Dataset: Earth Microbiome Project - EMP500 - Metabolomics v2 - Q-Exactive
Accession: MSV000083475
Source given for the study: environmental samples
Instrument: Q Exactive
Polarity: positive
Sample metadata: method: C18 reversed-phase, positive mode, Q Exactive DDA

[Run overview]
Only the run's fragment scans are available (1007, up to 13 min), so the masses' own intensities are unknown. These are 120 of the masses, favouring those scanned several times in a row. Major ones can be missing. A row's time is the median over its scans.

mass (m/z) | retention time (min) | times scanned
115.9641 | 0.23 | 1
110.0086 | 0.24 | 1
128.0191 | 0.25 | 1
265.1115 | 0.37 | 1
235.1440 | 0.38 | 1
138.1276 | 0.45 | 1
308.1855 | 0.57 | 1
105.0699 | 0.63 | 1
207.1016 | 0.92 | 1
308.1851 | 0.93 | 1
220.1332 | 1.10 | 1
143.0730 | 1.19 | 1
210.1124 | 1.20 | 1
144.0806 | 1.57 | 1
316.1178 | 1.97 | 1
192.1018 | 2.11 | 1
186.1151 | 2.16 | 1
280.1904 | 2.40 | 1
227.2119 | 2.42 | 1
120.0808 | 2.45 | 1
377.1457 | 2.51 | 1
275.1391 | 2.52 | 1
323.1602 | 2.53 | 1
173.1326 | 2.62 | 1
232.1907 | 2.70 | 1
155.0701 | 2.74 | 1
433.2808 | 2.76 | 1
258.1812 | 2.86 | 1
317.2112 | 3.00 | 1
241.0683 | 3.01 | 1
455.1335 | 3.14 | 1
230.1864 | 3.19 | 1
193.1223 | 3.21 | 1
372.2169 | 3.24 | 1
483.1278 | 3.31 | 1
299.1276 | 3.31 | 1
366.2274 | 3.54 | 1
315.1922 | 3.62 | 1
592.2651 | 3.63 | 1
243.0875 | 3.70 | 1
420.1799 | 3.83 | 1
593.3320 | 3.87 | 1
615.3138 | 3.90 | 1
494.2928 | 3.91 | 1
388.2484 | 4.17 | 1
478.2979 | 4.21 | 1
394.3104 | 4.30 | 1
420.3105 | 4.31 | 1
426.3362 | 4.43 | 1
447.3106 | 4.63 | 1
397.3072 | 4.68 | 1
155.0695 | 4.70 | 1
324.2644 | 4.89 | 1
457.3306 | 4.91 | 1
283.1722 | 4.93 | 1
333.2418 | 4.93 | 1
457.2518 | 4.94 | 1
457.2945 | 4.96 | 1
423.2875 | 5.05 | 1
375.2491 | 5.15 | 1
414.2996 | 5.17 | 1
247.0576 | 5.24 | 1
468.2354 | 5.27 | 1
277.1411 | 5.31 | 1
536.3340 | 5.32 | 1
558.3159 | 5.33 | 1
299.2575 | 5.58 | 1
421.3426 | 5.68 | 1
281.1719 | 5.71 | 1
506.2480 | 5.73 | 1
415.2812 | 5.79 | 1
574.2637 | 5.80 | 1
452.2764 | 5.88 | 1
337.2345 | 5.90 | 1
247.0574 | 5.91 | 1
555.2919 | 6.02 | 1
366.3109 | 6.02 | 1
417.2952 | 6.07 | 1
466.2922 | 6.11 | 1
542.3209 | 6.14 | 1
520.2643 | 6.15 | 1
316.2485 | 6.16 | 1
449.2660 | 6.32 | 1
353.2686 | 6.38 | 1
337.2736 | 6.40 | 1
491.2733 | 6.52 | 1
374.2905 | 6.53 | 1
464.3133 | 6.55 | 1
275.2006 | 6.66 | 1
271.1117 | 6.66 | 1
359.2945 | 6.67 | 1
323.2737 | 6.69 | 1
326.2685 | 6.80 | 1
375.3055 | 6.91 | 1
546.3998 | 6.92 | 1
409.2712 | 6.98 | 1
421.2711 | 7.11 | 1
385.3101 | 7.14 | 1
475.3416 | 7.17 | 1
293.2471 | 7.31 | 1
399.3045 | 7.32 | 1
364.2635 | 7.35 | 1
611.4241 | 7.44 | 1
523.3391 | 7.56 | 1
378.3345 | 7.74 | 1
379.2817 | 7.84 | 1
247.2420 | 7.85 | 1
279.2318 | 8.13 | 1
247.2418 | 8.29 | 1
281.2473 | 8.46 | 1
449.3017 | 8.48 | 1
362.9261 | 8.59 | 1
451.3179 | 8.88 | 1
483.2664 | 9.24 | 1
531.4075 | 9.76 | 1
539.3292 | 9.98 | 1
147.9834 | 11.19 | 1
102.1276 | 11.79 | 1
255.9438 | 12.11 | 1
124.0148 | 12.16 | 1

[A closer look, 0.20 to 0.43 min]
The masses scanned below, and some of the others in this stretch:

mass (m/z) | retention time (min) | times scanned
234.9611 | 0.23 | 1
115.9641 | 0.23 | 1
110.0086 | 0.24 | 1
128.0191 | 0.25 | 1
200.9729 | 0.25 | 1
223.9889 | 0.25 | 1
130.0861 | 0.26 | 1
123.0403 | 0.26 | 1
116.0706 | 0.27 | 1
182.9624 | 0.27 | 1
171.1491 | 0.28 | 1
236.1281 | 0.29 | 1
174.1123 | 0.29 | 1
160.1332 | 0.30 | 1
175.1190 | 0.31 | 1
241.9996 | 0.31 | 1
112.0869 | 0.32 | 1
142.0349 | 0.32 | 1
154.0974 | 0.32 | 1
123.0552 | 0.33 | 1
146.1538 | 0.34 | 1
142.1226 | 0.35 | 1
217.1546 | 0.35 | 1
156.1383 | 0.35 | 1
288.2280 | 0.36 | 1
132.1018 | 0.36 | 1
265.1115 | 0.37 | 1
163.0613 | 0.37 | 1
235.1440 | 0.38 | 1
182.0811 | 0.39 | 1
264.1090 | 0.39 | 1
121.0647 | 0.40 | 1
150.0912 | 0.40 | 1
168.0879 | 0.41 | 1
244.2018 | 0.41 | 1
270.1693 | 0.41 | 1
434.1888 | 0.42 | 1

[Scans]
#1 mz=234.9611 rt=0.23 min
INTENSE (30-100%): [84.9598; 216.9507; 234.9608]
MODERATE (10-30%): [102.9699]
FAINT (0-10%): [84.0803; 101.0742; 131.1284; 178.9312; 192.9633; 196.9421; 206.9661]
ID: Likely inorganic or metal-containing ion.

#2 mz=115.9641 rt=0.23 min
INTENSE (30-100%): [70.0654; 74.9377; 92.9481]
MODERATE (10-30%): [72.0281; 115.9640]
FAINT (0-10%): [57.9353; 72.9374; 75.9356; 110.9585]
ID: Likely nickel adduct ion: NiC2H4NO+. This scan alone may not settle the call.

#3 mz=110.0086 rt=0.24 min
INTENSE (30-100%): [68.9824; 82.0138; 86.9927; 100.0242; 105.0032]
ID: Likely magnesium adduct ion: MgC3H4NO2+.

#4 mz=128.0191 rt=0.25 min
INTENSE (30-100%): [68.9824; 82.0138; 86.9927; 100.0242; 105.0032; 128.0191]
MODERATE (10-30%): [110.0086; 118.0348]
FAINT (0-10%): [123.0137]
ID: Likely magnesium adduct ion: MgC3H6NO3+.

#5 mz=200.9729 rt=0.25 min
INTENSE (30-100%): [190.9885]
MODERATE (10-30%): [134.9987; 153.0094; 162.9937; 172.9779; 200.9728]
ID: Likely calcium adduct ion: CaC8H3NO3+.

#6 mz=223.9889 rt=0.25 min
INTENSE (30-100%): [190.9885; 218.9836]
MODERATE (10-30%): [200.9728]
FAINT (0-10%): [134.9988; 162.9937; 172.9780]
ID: Likely metal adduct ion.

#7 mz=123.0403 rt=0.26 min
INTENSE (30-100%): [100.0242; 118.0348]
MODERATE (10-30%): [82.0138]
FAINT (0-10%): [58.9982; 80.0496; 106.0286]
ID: Likely magnesium adduct ion: MgC4H7N2O+.

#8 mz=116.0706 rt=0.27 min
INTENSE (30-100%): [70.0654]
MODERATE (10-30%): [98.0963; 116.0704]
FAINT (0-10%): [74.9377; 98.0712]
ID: Ion C5H10NO2+, likely [M+H]+ of C5H9NO2; structure open. This scan alone may not settle the call.
Peak formulas, by exact mass: m/z 70.0654 C4H8N+; m/z 116.0704 C5H10NO2+ (precursor)
Possible structures for C5H9NO2 [M+H]+ (probability): 29% Proline, O=C(O)C1CCCN1; 4% Allylglycine, C=CCC(N)C(=O)O; 67% something else

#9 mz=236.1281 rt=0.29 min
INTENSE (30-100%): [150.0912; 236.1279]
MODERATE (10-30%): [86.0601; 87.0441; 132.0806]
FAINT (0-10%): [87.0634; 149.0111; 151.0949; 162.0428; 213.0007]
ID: Tentative composition C13H18NO3+.
Peak formulas, by exact mass: m/z 86.0601 C4H8NO+; m/z 87.0441 C4H7O2+; m/z 132.0806 C9H10N+; m/z 150.0912 C9H12NO+; m/z 236.1279 C13H18NO3+ (precursor)

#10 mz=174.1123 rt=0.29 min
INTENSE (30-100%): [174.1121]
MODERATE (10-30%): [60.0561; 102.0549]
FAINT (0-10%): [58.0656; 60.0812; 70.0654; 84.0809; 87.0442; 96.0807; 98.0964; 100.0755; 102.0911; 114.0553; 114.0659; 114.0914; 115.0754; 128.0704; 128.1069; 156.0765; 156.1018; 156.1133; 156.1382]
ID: Ion C8H16NO3+, likely [M+H]+ of C8H15NO3; structure open.
Peak formulas, by exact mass: m/z 58.0656 C3H8N+; m/z 60.0812 C3H10N+; m/z 70.0654 C4H8N+; m/z 84.0809 C5H10N+; m/z 87.0442 C4H7O2+; m/z 96.0807 C6H10N+; m/z 98.0964 C6H12N+; m/z 100.0755 C5H10NO+; m/z 102.0549 C4H8NO2+; m/z 102.0911 C5H12NO+; m/z 114.0553 C5H8NO2+; m/z 114.0914 C6H12NO+; m/z 115.0754 C6H11O2+; m/z 128.0704 C6H10NO2+; m/z 128.1069 C7H14NO+; m/z 156.1018 C8H14NO2+; m/z 174.1121 C8H16NO3+ (precursor)
Possible structures for C8H15NO3 [M+H]+ (probability): 8% 2-(ethylamino)-4-oxohexanoic acid, CCNC(CC(=O)CC)C(=O)O; 6% CC(=O)CC(C)NC(C)C(=O)O; 86% something else

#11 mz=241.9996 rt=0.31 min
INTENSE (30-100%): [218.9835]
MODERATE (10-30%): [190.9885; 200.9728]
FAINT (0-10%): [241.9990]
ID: Likely inorganic or metal-containing ion.

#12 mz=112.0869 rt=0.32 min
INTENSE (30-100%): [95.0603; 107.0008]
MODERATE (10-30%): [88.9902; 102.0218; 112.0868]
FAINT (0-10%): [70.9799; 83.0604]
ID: Composition C5H10N3+; not identified further. Class: Organonitrogen compounds. Possibly formed in the source.
Peak formulas, by exact mass: m/z 83.0604 C4H7N2+; m/z 95.0603 C5H7N2+; m/z 112.0868 C5H10N3+ (precursor)

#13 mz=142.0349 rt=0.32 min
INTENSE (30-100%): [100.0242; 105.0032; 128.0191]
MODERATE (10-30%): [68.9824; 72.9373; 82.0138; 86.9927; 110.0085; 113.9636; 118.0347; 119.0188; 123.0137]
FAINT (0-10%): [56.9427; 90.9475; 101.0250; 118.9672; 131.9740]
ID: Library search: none. No formula scored well. Mass differences fit CH4O to 110.0085, C2H2O to 100.0242, C2H4O2 to 82.0138.

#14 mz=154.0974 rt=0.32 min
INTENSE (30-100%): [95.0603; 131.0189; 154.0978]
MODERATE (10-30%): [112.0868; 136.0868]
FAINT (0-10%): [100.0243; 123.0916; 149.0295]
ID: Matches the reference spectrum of N-Acetylhistamine. Formula C7H11N3O, ion [M+H]+, structure CC(=O)NCCc1c[nH]cn1.
Peak formulas, by exact mass: m/z 95.0603 C5H7N2+ (*CCc1c[nH]cn1); m/z 112.0868 C5H10N3+; m/z 136.0868 C7H10N3+; m/z 154.0978 C7H12N3O+ (precursor)

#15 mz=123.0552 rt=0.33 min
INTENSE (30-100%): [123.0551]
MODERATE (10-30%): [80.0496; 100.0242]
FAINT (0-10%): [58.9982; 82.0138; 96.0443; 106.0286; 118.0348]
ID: [M+H]+ of C6H6N2O, probably Nicotinamide, NC(=O)c1cccnc1.
Peak formulas, by exact mass: m/z 80.0496 C5H6N+; m/z 96.0443 C5H6NO+; m/z 106.0286 C6H4NO+; m/z 123.0551 C6H7N2O+ (precursor)
Possible structures for C6H6N2O [M+H]+ (probability): 90% Nicotinamide, NC(=O)c1cccnc1; 4% Isonicotinamide, NC(=O)c1ccncc1; 6% something else

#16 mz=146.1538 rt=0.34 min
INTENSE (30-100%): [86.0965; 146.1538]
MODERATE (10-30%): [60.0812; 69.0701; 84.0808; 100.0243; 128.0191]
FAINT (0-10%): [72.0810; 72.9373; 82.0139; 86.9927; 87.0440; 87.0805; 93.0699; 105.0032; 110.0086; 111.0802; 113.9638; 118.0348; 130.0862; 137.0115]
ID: Composition C8H20NO+; not identified further.
Peak formulas, by exact mass: m/z 60.0812 C3H10N+; m/z 69.0701 C5H9+; m/z 72.0810 C4H10N+; m/z 84.0808 C5H10N+; m/z 86.0965 C5H12N+; m/z 87.0805 C5H11O+; m/z 146.1538 C8H20NO+ (precursor)
Possible structures for C8H20NO [M]+ (probability): 39% 2-hydroxypentyl(trimethyl)azanium, CCCC(O)C[N+](C)(C)C; 19% 5-hydroxypentyl(trimethyl)azanium, C[N+](C)(C)CCCCCO; 5% (3-hydroxy-2-methylbutyl)-trimethylazanium, CC(O)C(C)C[N+](C)(C)C; 37% something else

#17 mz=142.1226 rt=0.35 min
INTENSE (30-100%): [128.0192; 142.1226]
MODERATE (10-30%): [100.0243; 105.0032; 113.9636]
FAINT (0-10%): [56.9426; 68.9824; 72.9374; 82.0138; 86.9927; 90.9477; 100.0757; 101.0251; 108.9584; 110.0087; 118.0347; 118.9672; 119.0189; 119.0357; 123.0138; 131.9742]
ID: Composition C8H16NO+; not identified further. This scan alone may not settle the call.

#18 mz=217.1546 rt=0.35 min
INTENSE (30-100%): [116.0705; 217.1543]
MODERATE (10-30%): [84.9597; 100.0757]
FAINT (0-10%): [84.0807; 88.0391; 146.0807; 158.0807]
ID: Tentatively Lys-C4:0, CCCC(=O)NC(CCCCN)C(=O)O (C10H20N2O3, [M+H]+). Class: Carboxylic acids and derivatives. This scan alone may not settle the call.
Peak formulas, by exact mass: m/z 84.0807 C5H10N+; m/z 88.0391 C3H6NO2+; m/z 100.0757 C5H10NO+; m/z 116.0705 C5H10NO2+; m/z 146.0807 C6H12NO3+; m/z 158.0807 C7H12NO3+; m/z 217.1543 C10H21N2O3+ (precursor)
Possible structures for C10H20N2O3 [M+H]+ (probability): 52% Lys-C4:0, CCCC(=O)NC(CCCCN)C(=O)O; 4% C4:0 N-Acyl Lysine, CCCC(=O)NCCCCC(N)C(=O)O; 44% something else

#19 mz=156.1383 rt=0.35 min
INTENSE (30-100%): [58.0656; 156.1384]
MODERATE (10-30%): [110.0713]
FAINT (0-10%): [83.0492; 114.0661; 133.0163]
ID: Tentatively Triacetonamine, CC1(C)CC(=O)CC(C)(C)N1 (C9H17NO, [M+H]+).
Peak formulas, by exact mass: m/z 58.0656 C3H8N+; m/z 83.0492 C5H7O+; m/z 156.1384 C9H18NO+ (precursor)
Possible structures for C9H17NO [M+H]+ (probability): 66% Triacetonamine, CC1(C)CC(=O)CC(C)(C)N1; 34% something else

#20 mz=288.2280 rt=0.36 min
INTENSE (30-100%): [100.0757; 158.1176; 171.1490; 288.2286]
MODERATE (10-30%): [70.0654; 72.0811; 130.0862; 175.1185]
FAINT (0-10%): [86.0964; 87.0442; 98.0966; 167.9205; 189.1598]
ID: Tentative composition C14H30N3O3+. This ion alone may not settle the call.
Peak formulas, by exact mass: m/z 70.0654 C4H8N+; m/z 72.0811 C4H10N+; m/z 86.0964 C5H12N+; m/z 87.0442 C4H7O2+; m/z 98.0966 C6H12N+; m/z 100.0757 C5H10NO+; m/z 130.0862 C6H12NO2+; m/z 158.1176 C8H16NO2+; m/z 171.1490 C9H19N2O+; m/z 189.1598 C9H21N2O2+; m/z 288.2286 C14H30N3O3+ (precursor)

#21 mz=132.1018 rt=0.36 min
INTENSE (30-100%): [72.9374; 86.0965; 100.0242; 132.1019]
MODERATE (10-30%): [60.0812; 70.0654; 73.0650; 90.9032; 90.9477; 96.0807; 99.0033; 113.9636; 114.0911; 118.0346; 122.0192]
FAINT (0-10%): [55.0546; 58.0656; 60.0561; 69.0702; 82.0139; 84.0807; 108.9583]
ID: Ion C6H14NO2+, likely [M+H]+ of C6H13NO2; structure open.

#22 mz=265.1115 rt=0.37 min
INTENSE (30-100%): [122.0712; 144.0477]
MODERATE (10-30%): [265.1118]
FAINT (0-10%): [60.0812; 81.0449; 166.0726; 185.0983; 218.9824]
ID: Composition C12H17N4OS+; not identified further. Class: Diazines.
Peak formulas, by exact mass: m/z 60.0812 C3H10N+; m/z 81.0449 C4H5N2+; m/z 122.0712 C6H8N3+; m/z 144.0477 C6H10NOS+; m/z 265.1118 C12H17N4OS+ (precursor)

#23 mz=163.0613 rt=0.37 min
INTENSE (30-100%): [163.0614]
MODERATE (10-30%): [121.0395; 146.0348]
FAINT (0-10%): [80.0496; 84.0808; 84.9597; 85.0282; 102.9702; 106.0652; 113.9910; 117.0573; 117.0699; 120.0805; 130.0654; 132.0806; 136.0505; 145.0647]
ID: Ion C7H7N4O+, likely [M+H]+ of C7H6N4O; structure open. This scan alone may not settle the call.
Peak formulas, by exact mass: m/z 80.0496 C5H6N+; m/z 121.0395 C6H5N2O+; m/z 136.0505 C6H6N3O+; m/z 146.0348 C7H4N3O+; m/z 163.0614 C7H7N4O+ (precursor)

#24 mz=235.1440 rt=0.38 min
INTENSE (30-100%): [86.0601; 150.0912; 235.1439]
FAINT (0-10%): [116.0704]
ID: Ion C13H19N2O2+, likely [M+H]+ of C13H18N2O2; structure open.
Peak formulas, by exact mass: m/z 86.0601 C4H8NO+; m/z 116.0704 C5H10NO2+; m/z 150.0912 C9H12NO+; m/z 235.1439 C13H19N2O2+ (precursor)

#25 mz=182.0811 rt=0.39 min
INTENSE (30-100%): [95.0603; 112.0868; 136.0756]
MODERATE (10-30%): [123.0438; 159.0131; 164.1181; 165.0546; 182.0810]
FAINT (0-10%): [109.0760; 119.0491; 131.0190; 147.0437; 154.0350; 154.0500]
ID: Composition C9H12NO3+; not identified further.

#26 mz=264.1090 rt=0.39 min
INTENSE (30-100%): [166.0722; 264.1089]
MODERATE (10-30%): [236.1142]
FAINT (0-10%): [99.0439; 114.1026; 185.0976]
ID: Ion C11H14N5O3+, likely [M+H]+ of C11H13N5O3; structure open.
Peak formulas, by exact mass: m/z 99.0439 C5H7O2+; m/z 166.0722 C6H8N5O+; m/z 236.1142 C10H14N5O2+; m/z 264.1089 C11H14N5O3+ (precursor)

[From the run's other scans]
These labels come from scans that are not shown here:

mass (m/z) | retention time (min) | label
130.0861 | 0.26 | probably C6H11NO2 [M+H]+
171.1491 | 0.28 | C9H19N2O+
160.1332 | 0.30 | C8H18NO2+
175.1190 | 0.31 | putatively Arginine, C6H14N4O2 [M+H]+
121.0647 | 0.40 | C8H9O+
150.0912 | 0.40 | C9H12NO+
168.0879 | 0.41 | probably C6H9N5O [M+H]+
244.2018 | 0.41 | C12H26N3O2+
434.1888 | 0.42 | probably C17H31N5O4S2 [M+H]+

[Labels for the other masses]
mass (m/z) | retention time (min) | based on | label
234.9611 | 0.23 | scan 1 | probably an inorganic or metal-containing ion
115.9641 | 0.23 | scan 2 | probably a nickel adduct ion
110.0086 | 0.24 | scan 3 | probably a magnesium adduct ion
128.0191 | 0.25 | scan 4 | probably a magnesium adduct ion
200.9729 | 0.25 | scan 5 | probably a calcium adduct ion
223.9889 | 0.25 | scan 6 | probably a metal adduct ion
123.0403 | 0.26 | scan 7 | probably a magnesium adduct ion
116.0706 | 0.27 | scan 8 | probably C5H9NO2 [M+H]+
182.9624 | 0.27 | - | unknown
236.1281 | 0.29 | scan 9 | tentatively C13H18NO3+
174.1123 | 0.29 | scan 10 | probably C8H15NO3 [M+H]+
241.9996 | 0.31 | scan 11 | probably an inorganic or metal-containing ion
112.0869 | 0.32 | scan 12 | C5H10N3+
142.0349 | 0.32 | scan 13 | unknown
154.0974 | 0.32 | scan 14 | putatively N-Acetylhistamine, C7H11N3O [M+H]+
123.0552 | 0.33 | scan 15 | likely Nicotinamide, C6H6N2O [M+H]+
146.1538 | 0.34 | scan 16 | C8H20NO+
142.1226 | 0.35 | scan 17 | probably C8H16NO+
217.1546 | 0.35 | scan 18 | tentatively Lys-C4:0, C10H20N2O3 [M+H]+
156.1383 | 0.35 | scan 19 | tentatively Triacetonamine, C9H17NO [M+H]+, usually a lab contaminant
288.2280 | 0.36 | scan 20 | tentatively C14H30N3O3+
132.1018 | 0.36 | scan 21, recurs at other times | probably C6H13NO2 [M+H]+ (perhaps background, or a peak's tail)
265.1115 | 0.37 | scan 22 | C12H17N4OS+
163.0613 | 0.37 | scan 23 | probably C7H6N4O [M+H]+
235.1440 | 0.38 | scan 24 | probably C13H18N2O2 [M+H]+
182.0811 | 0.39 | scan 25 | probably C9H12NO3+
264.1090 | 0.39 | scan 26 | probably C11H13N5O3 [M+H]+
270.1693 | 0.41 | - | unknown